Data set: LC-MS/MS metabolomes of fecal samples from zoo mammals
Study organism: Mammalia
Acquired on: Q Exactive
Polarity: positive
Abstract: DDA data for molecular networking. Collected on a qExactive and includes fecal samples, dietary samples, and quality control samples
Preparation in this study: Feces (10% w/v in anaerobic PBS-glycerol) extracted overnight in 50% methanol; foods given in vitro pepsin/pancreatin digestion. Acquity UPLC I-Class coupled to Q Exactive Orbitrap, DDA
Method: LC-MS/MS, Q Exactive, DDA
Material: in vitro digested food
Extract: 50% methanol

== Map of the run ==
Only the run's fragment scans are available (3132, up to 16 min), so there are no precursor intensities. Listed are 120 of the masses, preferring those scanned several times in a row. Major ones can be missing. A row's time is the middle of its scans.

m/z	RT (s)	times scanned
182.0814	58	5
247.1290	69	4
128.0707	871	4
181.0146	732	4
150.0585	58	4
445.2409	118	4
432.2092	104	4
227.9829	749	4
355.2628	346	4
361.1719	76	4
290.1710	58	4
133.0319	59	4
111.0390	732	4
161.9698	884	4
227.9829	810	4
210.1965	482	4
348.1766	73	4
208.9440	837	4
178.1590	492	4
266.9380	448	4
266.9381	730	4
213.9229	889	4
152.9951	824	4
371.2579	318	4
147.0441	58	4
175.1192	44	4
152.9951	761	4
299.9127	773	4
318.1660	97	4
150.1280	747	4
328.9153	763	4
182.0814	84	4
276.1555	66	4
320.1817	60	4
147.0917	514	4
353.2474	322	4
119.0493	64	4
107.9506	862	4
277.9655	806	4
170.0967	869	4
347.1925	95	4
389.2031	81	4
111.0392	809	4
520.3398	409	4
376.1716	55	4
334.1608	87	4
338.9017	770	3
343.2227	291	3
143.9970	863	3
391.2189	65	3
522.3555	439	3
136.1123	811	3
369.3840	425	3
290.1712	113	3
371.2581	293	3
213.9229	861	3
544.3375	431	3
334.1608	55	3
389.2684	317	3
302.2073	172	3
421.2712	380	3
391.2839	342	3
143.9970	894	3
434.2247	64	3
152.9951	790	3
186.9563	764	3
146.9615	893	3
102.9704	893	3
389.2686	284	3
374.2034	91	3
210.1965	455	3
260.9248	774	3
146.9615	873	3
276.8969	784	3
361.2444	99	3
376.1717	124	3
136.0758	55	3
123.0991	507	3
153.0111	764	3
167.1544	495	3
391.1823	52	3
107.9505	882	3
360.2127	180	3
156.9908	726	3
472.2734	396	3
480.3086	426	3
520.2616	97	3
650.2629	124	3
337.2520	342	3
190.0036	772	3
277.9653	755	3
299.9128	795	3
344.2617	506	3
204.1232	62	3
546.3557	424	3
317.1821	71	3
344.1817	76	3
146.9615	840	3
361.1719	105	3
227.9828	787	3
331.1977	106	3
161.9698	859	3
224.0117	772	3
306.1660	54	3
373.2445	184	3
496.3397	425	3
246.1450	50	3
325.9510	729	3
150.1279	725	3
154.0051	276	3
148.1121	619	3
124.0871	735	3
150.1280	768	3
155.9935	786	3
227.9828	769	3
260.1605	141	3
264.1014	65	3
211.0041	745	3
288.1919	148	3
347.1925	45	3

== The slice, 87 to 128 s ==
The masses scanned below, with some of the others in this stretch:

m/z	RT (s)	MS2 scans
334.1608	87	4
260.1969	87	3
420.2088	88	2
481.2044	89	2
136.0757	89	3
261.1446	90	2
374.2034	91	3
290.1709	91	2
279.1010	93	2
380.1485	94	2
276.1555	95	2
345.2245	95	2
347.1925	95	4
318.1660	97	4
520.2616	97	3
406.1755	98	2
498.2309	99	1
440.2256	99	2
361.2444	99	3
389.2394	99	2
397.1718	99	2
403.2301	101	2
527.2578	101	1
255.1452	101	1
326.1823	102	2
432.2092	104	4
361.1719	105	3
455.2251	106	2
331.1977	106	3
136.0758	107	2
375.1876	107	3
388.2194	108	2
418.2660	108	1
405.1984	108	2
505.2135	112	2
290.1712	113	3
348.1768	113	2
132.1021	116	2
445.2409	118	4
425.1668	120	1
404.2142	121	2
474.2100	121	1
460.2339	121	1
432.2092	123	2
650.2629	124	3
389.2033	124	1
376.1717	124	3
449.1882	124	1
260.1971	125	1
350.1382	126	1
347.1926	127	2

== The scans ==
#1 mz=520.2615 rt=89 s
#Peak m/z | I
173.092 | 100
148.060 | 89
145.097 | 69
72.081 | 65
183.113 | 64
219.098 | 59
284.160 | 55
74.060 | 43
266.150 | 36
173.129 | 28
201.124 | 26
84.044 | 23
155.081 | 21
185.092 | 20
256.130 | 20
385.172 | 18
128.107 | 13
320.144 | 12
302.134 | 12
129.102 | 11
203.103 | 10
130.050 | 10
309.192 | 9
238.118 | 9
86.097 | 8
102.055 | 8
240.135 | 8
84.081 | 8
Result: Low-mass fragments fit 173.129 C8H17N2O2+, 173.092 C7H13N2O3+, 155.081 C7H11N2O2+, 148.060 C5H10NO4+, 145.097 C6H13N2O2+, 130.050 C5H8NO3+, 129.102 C6H13N2O+, 128.107 C7H14NO+, 102.055 C4H8NO2+, 86.097 C5H12N+, 84.081 C5H10N+, 84.044 C4H6NO+, 74.060 C3H8NO+, 72.081 C4H10N+. Often a marker: 84.044 (glutamate or glutamine fragment); isomers are possible. Tentative formulas, best first: C21H38N5O10+, score 0.38. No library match.

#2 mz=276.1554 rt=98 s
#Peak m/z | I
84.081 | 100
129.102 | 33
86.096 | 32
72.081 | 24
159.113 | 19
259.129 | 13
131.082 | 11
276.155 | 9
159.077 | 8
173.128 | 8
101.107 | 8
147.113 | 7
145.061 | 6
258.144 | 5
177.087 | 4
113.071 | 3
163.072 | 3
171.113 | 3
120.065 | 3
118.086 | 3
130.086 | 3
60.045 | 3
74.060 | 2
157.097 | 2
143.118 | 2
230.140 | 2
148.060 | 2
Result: C11H22N3O5+; most likely C11H21N3O5 as [M+H]+. No structure assigned.
Assigned peaks: 276.155 C11H22N3O5+ (precursor) | 259.129 C11H19N2O5+ loss of NH3 | 177.087 C6H13N2O4+ loss of C5H9NO | 173.128 C8H17N2O2+ | 159.113 C7H15N2O2+ | 159.077 C6H11N2O3+ | 147.113 C6H15N2O2+ | 145.061 C5H9N2O3+ | 131.082 C5H11N2O2+ | 129.102 C6H13N2O+ | 101.107 C5H13N2+ | 86.096 C5H12N+ | 84.081 C5H10N+ | 72.081 C4H10N+

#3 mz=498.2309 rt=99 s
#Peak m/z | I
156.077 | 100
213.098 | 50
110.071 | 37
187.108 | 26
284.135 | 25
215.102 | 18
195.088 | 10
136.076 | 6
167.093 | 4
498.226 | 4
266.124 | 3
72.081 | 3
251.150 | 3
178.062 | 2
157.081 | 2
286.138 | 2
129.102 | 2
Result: Ion formula probably C20H32N7O8+.
Assigned peaks: 498.226 C20H32N7O8+ (precursor) | 284.135 C11H18N5O4+ | 215.102 C9H15N2O4+ | 213.098 C8H13N4O3+ | 195.088 C8H11N4O2+ | 187.108 C8H15N2O3+ | 167.093 C7H11N4O+ | 156.077 C6H10N3O2+ | 136.076 C8H10NO+ | 110.071 C5H8N3+

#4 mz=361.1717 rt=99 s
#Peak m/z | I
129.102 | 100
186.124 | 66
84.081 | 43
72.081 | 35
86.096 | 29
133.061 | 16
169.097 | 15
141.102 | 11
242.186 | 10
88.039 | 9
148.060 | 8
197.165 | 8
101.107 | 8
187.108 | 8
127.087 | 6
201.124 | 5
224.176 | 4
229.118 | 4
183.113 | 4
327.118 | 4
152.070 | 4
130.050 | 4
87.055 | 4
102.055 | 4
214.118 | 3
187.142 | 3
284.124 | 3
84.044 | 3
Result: C14H25N4O7+; most likely C14H24N4O7 as [M+H]+. No structure assigned.
Assigned peaks: 242.186 C12H24N3O2+ | 229.118 C10H17N2O4+ | 224.176 C12H22N3O+ | 201.124 C9H17N2O3+ | 197.165 C11H21N2O+ | 187.108 C8H15N2O3+ | 186.124 C8H16N3O2+ | 169.097 C8H13N2O2+ | 148.060 C5H10NO4+ | 141.102 C7H13N2O+ | 133.061 C4H9N2O3+ | 129.102 C6H13N2O+ | 127.087 C6H11N2O+ | 101.107 C5H13N2+ | 88.039 C3H6NO2+ | 86.096 C5H12N+ | 84.081 C5H10N+ | 72.081 C4H10N+

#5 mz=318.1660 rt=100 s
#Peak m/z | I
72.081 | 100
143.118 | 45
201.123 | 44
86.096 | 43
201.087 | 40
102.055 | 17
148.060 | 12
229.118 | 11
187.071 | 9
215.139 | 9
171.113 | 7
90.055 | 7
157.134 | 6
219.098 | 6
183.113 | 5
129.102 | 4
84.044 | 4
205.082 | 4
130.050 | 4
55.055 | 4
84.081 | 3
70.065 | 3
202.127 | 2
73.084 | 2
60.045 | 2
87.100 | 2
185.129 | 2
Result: C13H24N3O6+; most likely C13H23N3O6 as [M+H]+. No structure assigned. Class: Polypeptides.
Structure candidates for C13H23N3O6 [M+H]+, most likely first: Val-Ala-Glu, CC(NC(=O)C(N)C(C)C)C(=O)NC(CCC(=O)O)C(=O)O (18%) | not listed (82%)
Assigned peaks: 229.118 C10H17N2O4+ loss of C3H7NO2 | 219.098 C8H15N2O5+ loss of C5H9NO | 215.139 C10H19N2O3+ | 201.123 C9H17N2O3+ | 201.087 C8H13N2O4+ | 187.071 C7H11N2O4+ | 183.113 C9H15N2O2+ | 171.113 C8H15N2O2+ | 157.134 C8H17N2O+ | 148.060 C5H10NO4+ | 143.118 C7H15N2O+ | 129.102 C6H13N2O+ | 102.055 C4H8NO2+ | 90.055 C3H8NO2+ | 86.096 C5H12N+ | 84.044 C4H6NO+ | 72.081 C4H10N+

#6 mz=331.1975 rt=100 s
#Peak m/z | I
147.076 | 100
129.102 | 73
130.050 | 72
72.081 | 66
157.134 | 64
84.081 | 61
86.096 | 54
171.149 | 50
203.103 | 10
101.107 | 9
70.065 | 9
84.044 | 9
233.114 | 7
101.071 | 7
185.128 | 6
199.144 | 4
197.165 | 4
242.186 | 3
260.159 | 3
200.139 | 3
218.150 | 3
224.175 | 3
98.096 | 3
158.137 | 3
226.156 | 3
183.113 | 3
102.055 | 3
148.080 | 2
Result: C14H27N4O5+; most likely C14H26N4O5 as [M+H]+. No structure assigned.
Assigned peaks: 233.114 C9H17N2O5+ loss of C5H10N2 | 203.103 C8H15N2O4+ | 199.144 C10H19N2O2+ | 185.128 C9H17N2O2+ | 171.149 C9H19N2O+ | 157.134 C8H17N2O+ | 147.076 C5H11N2O3+ | 130.050 C5H8NO3+ | 129.102 C6H13N2O+ | 101.107 C5H13N2+ | 101.071 C4H9N2O+ | 86.096 C5H12N+ | 84.081 C5H10N+ | 84.044 C4H6NO+ | 72.081 C4H10N+ | 70.065 C4H8N+

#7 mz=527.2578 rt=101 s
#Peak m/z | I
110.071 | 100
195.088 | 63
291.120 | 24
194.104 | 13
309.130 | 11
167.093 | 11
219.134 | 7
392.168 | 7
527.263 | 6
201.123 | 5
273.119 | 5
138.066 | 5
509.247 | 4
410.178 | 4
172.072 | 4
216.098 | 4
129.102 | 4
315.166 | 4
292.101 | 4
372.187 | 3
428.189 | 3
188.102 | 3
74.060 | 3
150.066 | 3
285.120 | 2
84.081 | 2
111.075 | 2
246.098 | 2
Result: C21H35N8O8+; most likely C21H34N8O8 as [M+H]+. No structure assigned. Class: Polypeptides.
Assigned peaks: 527.263 C21H35N8O8+ (precursor) | 392.168 C16H22N7O5+ | 309.130 C11H21N2O8+ | 291.120 C12H15N6O3+ | 273.119 C10H17N4O5+ | 219.134 C9H19N2O4+ | 201.123 C9H17N2O3+ | 195.088 C8H11N4O2+ | 194.104 C8H12N5O+ | 167.093 C7H11N4O+ | 138.066 C6H8N3O+ | 110.071 C5H8N3+

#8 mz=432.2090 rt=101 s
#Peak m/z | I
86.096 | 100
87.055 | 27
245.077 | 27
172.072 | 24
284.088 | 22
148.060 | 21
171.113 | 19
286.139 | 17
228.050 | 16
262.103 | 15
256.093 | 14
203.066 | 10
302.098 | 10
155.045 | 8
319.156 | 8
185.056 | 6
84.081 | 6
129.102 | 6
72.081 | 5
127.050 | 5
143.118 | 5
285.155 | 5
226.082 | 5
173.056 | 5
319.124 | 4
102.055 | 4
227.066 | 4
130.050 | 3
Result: C17H30N5O8+; most likely C17H29N5O8 as [M+H]+. No structure assigned. Class: Polypeptides.
Structure candidates for C17H29N5O8 [M+H]+, most likely first: CCC(C)C(N)C(=O)NCC(=O)NC(CC(N)=O)C(=O)NC(CCC(=O)O)C(=O)O (in silico) (10%) | not listed (90%)
Assigned peaks: 319.124 C11H19N4O7+ | 302.098 C11H16N3O7+ | 286.139 C12H20N3O5+ | 284.088 C11H14N3O6+ | 262.103 C9H16N3O6+ | 256.093 C10H14N3O5+ | 245.077 C9H13N2O6+ | 228.050 C9H10NO6+ | 226.082 C9H12N3O4+ | 203.066 C7H11N2O5+ | 185.056 C7H9N2O4+ | 173.056 C6H9N2O4+ | 172.072 C6H10N3O3+ | 171.113 C8H15N2O2+ | 155.045 C6H7N2O3+ | 148.060 C5H10NO4+ | 143.118 C7H15N2O+ | 129.102 C6H13N2O+ | 127.050 C5H7N2O2+ | 102.055 C4H8NO2+ | 87.055 C3H7N2O+ | 86.096 C5H12N+ | 84.081 C5H10N+ | 72.081 C4H10N+

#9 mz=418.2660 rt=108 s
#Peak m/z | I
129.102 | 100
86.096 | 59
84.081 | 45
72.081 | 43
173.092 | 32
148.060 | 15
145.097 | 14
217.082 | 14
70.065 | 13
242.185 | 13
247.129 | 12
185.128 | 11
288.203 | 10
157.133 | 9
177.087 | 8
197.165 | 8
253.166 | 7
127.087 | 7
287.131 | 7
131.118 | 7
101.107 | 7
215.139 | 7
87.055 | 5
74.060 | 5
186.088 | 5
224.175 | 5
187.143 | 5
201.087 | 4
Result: C18H36N5O6+; most likely C18H35N5O6 as [M+H]+. No structure assigned.
Assigned peaks: 288.203 C12H26N5O3+ | 253.166 C12H21N4O2+ | 247.129 C10H19N2O5+ | 242.185 C12H24N3O2+ | 224.175 C12H22N3O+ | 217.082 C8H13N2O5+ | 215.139 C10H19N2O3+ | 201.087 C8H13N2O4+ | 197.165 C11H21N2O+ | 187.143 C9H19N2O2+ | 186.088 C7H12N3O3+ | 185.128 C9H17N2O2+ | 177.087 C6H13N2O4+ | 173.092 C7H13N2O3+ | 157.133 C8H17N2O+ | 148.060 C5H10NO4+ | 145.097 C6H13N2O2+ | 131.118 C6H15N2O+ | 129.102 C6H13N2O+ | 127.087 C6H11N2O+ | 101.107 C5H13N2+ | 87.055 C3H7N2O+ | 86.096 C5H12N+ | 84.081 C5H10N+ | 74.060 C3H8NO+ | 72.081 C4H10N+ | 70.065 C4H8N+

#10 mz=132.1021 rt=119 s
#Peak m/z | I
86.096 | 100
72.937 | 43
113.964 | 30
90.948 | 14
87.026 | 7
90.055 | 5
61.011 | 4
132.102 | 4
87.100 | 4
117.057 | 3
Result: [M+H]+ of C6H13NO2; a weak lead is Isoleucine, CCC(C)C(N)C(=O)O or something close to it.
Assigned peaks: 132.102 C6H14NO2+ (precursor) | 90.055 C3H8NO2+ loss of C3H6 | 86.096 C5H12N+ loss of CH2O2

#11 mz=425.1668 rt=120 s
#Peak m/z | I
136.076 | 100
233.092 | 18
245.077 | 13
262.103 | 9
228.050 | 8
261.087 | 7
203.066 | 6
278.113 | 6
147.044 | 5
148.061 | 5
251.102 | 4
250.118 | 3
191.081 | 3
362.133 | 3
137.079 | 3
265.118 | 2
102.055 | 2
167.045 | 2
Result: [M+H]+ of C18H24N4O8; a weak lead is Tyr-Asn-Glu, NC(=O)CC(NC(=O)C(N)Cc1ccc(O)cc1)C(=O)NC(CCC(=O)O)C(=O)O or something close to it.
Assigned peaks: 278.113 C13H16N3O4+ | 262.103 C9H16N3O6+ | 261.087 C13H13N2O4+ | 245.077 C9H13N2O6+ | 233.092 C12H13N2O3+ | 228.050 C9H10NO6+ | 203.066 C7H11N2O5+ | 148.061 C5H10NO4+ | 147.044 C9H7O2+ | 136.076 C8H10NO+

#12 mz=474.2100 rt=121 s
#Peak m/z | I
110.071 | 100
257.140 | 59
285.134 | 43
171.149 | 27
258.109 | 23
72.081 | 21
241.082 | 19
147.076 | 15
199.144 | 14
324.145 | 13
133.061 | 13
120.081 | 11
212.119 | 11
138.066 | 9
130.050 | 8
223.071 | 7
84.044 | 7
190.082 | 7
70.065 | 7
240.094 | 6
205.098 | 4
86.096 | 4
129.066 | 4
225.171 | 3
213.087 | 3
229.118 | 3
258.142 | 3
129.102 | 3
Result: C21H28N7O6+; most likely C21H27N7O6 as [M+H]+. No structure assigned.
Structure candidates for C21H27N7O6 [M+H]+, most likely first: NC(=O)CC(NC(=O)CNC(=O)C(Cc1ccccc1)NC(=O)C(N)Cc1cnc[nH]1)C(=O)O (in silico) (5%) | NC(=O)CC(NC(=O)C(Cc1ccccc1)NC(=O)C(N)Cc1cnc[nH]1)C(=O)NCC(=O)O (in silico) (4%) | NC(Cc1ccccc1)C(=O)NC(Cc1cnc[nH]1)C(=O)NCC(=O)NCC(=O)NCC(=O)O (in silico) (3%) | not listed (88%)
Assigned peaks: 324.145 C17H18N5O2+ | 285.134 C15H17N4O2+ | 258.109 C10H16N3O5+ | 257.140 C14H17N4O+ | 241.082 C10H13N2O5+ | 240.094 C5H14N5O6+ | 223.071 C10H11N2O4+ | 212.119 C13H14N3+ | 205.098 C11H13N2O2+ | 199.144 C10H19N2O2+ | 190.082 C6H12N3O4+ | 171.149 C9H19N2O+ | 147.076 C5H11N2O3+ | 138.066 C6H8N3O+ | 133.061 C4H9N2O3+ | 130.050 C5H8NO3+ | 120.081 C8H10N+ | 110.071 C5H8N3+ | 84.044 C4H6NO+ | 72.081 C4H10N+ | 70.065 C4H8N+

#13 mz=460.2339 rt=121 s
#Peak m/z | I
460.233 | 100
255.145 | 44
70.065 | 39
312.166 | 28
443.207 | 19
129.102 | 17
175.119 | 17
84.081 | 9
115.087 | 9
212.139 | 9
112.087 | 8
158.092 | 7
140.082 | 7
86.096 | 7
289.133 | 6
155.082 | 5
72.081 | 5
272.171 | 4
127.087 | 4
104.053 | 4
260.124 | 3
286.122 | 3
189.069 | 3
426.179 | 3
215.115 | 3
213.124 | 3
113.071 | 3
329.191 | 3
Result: C18H34N7O5S+; most likely C18H33N7O5S as [M+H]+. No structure assigned.
Structure candidates for C18H33N7O5S [M+H]+, most likely first: CSCCC(N)C(=O)NCC(=O)N1CCCC1C(=O)NC(CCCNC(=N)N)C(=O)O (in silico) (14%) | CSCCC(NC(=O)CN)C(=O)N1CCCC1C(=O)NC(CCCN=C(N)N)C(=O)O (3%) | not listed (83%)
Assigned peaks: 460.233 C18H34N7O5S+ (precursor) | 443.207 C18H31N6O5S+ loss of NH3 | 312.166 C13H22N5O4+ | 289.133 C11H21N4O3S+ | 286.122 C12H20N3O3S+ | 272.171 C11H22N5O3+ | 260.124 C10H18N3O5+ | 255.145 C11H19N4O3+ | 215.115 C8H15N4O3+ | 213.124 C10H17N2O3+ | 212.139 C10H18N3O2+ | 175.119 C6H15N4O2+ | 158.092 C6H12N3O2+ | 155.082 C7H11N2O2+ | 140.082 C6H10N3O+ | 129.102 C6H13N2O+ | 127.087 C6H11N2O+ | 115.087 C5H11N2O+ | 113.071 C5H9N2O+ | 112.087 C5H10N3+ | 104.053 C4H10NS+ | 86.096 C5H12N+ | 84.081 C5H10N+ | 72.081 C4H10N+ | 70.065 C4H8N+

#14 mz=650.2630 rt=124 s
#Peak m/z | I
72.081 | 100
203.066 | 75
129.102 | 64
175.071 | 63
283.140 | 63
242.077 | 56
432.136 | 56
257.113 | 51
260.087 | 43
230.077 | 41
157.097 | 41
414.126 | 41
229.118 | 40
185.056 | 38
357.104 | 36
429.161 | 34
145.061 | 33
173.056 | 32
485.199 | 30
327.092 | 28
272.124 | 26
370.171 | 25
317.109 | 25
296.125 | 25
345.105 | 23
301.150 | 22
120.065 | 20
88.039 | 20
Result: Low-mass fragments fit 173.056 C6H9N2O4+, 157.097 C7H13N2O2+, 145.061 C5H9N2O3+, 129.102 C6H13N2O+, 120.065 C4H10NO3+, 88.039 C3H6NO2+, 72.081 C4H10N+. No confident formula. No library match.

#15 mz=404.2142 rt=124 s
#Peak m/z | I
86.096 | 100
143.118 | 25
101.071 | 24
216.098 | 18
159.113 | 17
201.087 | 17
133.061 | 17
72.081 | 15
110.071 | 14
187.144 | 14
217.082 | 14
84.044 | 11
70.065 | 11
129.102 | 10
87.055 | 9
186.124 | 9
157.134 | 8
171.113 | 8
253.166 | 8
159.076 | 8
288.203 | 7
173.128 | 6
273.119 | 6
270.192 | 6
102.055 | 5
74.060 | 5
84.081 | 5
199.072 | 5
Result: C16H30N5O7+; most likely C16H29N5O7 as [M+H]+. No structure assigned. A better scan would help confirm this.
Structure candidates for C16H29N5O7 [M+H]+, most likely first: CC(C)CC(NC(=O)C(N)C(C)O)C(=O)NC(CC(N)=O)C(=O)NCC(=O)O (in silico) (7%) | CCC(C)C(NC(=O)C(N)C(C)O)C(=O)NC(CC(N)=O)C(=O)NCC(=O)O (in silico) (3%) | not listed (90%)
Assigned peaks: 288.203 C12H26N5O3+ | 273.119 C10H17N4O5+ | 270.192 C12H24N5O2+ | 217.082 C8H13N2O5+ | 216.098 C8H14N3O4+ | 201.087 C8H13N2O4+ | 199.072 C8H11N2O4+ | 187.144 C9H19N2O2+ | 186.124 C8H16N3O2+ | 173.128 C8H17N2O2+ | 171.113 C8H15N2O2+ | 159.113 C7H15N2O2+ | 159.076 C6H11N2O3+ | 157.134 C8H17N2O+ | 143.118 C7H15N2O+ | 133.061 C4H9N2O3+ | 129.102 C6H13N2O+ | 110.071 C5H8N3+ | 102.055 C4H8NO2+ | 101.071 C4H9N2O+ | 87.055 C3H7N2O+ | 86.096 C5H12N+ | 84.081 C5H10N+ | 84.044 C4H6NO+ | 74.060 C3H8NO+ | 72.081 C4H10N+ | 70.065 C4H8N+

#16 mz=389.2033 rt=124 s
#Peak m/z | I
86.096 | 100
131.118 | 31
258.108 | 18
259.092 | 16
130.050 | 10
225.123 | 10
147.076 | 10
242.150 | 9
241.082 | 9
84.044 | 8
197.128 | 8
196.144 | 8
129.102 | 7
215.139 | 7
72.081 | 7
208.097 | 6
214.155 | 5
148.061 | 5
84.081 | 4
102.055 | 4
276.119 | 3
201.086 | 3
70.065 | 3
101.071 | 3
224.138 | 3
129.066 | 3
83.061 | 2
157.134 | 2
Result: C16H29N4O7+; most likely C16H28N4O7 as [M+H]+. No structure assigned.
Structure candidates for C16H28N4O7 [M+H]+, most likely first: Ile-Gln-Glu, CCC(C)C(N)C(=O)NC(CCC(N)=O)C(=O)NC(CCC(=O)O)C(=O)O (17%) | Leu-Gln-Glu, CC(C)CC(N)C(=O)NC(CCC(N)=O)C(=O)NC(CCC(=O)O)C(=O)O (11%) | not listed (72%)
Assigned peaks: 259.092 C10H15N2O6+ | 258.108 C10H16N3O5+ | 242.150 C11H20N3O3+ | 241.082 C10H13N2O5+ | 225.123 C11H17N2O3+ | 215.139 C10H19N2O3+ | 214.155 C10H20N3O2+ | 208.097 C11H14NO3+ | 197.128 C10H17N2O2+ | 196.144 C10H18N3O+ | 148.061 C5H10NO4+ | 147.076 C5H11N2O3+ | 131.118 C6H15N2O+ | 130.050 C5H8NO3+ | 129.102 C6H13N2O+ | 86.096 C5H12N+ | 84.044 C4H6NO+ | 72.081 C4H10N+

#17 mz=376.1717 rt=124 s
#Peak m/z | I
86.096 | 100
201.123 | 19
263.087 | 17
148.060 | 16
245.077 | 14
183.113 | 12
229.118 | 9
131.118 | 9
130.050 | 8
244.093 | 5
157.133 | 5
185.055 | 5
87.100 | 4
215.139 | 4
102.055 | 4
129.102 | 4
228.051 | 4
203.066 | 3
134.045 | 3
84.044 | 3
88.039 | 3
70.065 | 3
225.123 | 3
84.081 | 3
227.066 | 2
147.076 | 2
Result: [M+H]+ of C15H25N3O8; a weak lead is Ile-Asp-Glu, CCC(C)C(N)C(=O)NC(CC(=O)O)C(=O)NC(CCC(=O)O)C(=O)O or something close to it.
Structure candidates for C15H25N3O8 [M+H]+, most likely first: Ile-Asp-Glu, CCC(C)C(N)C(=O)NC(CC(=O)O)C(=O)NC(CCC(=O)O)C(=O)O (38%) | Leu-Asp-Glu, CC(C)CC(N)C(=O)NC(CC(=O)O)C(=O)NC(CCC(=O)O)C(=O)O (5%) | not listed (57%)
Assigned peaks: 263.087 C9H15N2O7+ | 245.077 C9H13N2O6+ | 244.093 C9H14N3O5+ | 229.118 C10H17N2O4+ | 215.139 C10H19N2O3+ | 201.123 C9H17N2O3+ | 185.055 C7H9N2O4+ | 183.113 C9H15N2O2+ | 157.133 C8H17N2O+ | 148.060 C5H10NO4+ | 131.118 C6H15N2O+ | 130.050 C5H8NO3+ | 129.102 C6H13N2O+ | 102.055 C4H8NO2+ | 86.096 C5H12N+

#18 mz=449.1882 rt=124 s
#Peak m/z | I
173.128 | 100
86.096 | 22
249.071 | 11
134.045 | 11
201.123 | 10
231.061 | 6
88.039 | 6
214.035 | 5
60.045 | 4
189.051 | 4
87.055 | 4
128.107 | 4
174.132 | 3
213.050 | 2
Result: C17H29N4O10+; most likely C17H28N4O10 as [M+H]+. No structure assigned.
Structure candidates for C17H28N4O10 [M+H]+, most likely first: CCC(C)C(NC(=O)C(N)CO)C(=O)NC(CC(=O)O)C(=O)NC(CC(=O)O)C(=O)O (in silico) (9%) | CC(C)CC(NC(=O)C(N)CO)C(=O)NC(CC(=O)O)C(=O)NC(CC(=O)O)C(=O)O (in silico) (5%) | not listed (86%)
Assigned peaks: 249.071 C8H13N2O7+ | 231.061 C8H11N2O6+ | 214.035 C8H8NO6+ | 201.123 C9H17N2O3+ | 189.051 C6H9N2O5+ | 173.128 C8H17N2O2+ | 134.045 C4H8NO4+ | 88.039 C3H6NO2+ | 86.096 C5H12N+ | 60.045 C2H6NO+

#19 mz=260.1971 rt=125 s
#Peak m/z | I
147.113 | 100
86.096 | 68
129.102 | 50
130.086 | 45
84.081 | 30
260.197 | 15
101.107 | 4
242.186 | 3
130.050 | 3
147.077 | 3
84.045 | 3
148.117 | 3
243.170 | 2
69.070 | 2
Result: C12H26N3O3+; most likely C12H25N3O3 as [M+H]+. No structure assigned.
Structure candidates for C12H25N3O3 [M+H]+, most likely first: isoleucyl-lysine, CCC(C)C(N)C(=O)NC(CCCCN)C(=O)O (20%) | leucyllysine, CC(C)CC(N)C(=O)NC(CCCCN)C(=O)O (12%) | not listed (68%)
Assigned peaks: 260.197 C12H26N3O3+ (precursor) | 147.113 C6H15N2O2+ | 130.086 C6H12NO2+ | 129.102 C6H13N2O+ | 86.096 C5H12N+ | 84.081 C5H10N+

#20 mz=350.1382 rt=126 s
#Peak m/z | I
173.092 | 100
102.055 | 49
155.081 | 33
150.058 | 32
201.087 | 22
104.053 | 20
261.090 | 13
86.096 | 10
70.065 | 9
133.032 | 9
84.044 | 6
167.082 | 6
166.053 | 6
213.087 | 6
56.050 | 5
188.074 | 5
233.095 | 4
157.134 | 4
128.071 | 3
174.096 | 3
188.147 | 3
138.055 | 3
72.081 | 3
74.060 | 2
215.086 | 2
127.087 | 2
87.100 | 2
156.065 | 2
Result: [M+H]+ of C13H23N3O6S; a weak lead is Glu-Ala-Met, CSCCC(NC(=O)C(C)NC(=O)C(N)CCC(=O)O)C(=O)O or something close to it.
Assigned peaks: 261.090 C10H17N2O4S+ loss of C3H7NO2 | 233.095 C9H17N2O3S+ | 213.087 C9H13N2O4+ | 201.087 C8H13N2O4+ | 188.074 C8H14NO2S+ | 173.092 C7H13N2O3+ | 167.082 C8H11N2O2+ | 166.053 C5H12NO3S+ | 157.134 C8H17N2O+ | 155.081 C7H11N2O2+ | 150.058 C5H12NO2S+ | 133.032 C5H9O2S+ | 104.053 C4H10NS+ | 102.055 C4H8NO2+ | 86.096 C5H12N+ | 84.044 C4H6NO+ | 70.065 C4H8N+ | 56.050 C3H6N+

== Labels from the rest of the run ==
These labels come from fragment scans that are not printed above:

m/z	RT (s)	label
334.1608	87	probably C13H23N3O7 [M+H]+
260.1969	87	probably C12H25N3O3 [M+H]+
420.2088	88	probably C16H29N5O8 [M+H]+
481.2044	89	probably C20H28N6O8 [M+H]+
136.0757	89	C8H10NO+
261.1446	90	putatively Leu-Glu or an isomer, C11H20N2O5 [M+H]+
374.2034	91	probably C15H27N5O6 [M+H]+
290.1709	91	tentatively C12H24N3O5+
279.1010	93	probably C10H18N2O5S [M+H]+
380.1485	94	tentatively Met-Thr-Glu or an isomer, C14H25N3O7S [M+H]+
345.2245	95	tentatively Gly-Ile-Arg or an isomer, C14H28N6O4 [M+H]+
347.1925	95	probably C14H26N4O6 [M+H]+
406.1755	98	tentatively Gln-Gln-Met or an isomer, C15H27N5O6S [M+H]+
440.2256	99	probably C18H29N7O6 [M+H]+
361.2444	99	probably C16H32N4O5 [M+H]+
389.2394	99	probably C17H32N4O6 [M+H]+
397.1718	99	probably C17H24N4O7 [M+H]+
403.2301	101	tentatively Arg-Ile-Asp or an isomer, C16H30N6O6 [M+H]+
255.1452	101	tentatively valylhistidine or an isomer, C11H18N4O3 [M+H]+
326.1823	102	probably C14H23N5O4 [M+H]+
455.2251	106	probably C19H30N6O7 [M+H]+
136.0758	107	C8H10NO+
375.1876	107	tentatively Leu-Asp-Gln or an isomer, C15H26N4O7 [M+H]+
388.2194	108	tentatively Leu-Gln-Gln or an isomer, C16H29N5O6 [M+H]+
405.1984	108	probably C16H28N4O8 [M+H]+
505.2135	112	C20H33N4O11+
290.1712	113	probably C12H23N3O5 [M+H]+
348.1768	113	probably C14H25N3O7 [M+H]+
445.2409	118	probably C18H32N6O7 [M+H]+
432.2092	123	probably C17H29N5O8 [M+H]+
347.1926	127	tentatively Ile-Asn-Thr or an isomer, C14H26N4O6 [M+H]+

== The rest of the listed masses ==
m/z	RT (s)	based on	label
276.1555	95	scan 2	probably C11H21N3O5 [M+H]+
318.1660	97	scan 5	probably C13H23N3O6 [M+H]+
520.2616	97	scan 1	no label
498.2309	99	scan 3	tentatively C20H32N7O8+
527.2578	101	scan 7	probably C21H34N8O8 [M+H]+
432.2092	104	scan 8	probably C17H29N5O8 [M+H]+
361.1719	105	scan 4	probably C14H24N4O7 [M+H]+
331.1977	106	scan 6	probably C14H26N4O5 [M+H]+
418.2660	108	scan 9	probably C18H35N5O6 [M+H]+
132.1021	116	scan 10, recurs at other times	tentatively Isoleucine or an isomer, C6H13NO2 [M+H]+ (perhaps background, or a peak's tail)
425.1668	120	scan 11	tentatively Tyr-Asn-Glu or an isomer, C18H24N4O8 [M+H]+
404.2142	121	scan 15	probably C16H29N5O7 [M+H]+
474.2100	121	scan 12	probably C21H27N7O6 [M+H]+
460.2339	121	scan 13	probably C18H33N7O5S [M+H]+
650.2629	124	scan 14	no label
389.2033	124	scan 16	probably C16H28N4O7 [M+H]+
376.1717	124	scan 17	tentatively Ile-Asp-Glu or an isomer, C15H25N3O8 [M+H]+
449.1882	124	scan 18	probably C17H28N4O10 [M+H]+
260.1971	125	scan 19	probably C12H25N3O3 [M+H]+
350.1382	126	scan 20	tentatively Glu-Ala-Met or an isomer, C13H23N3O6S [M+H]+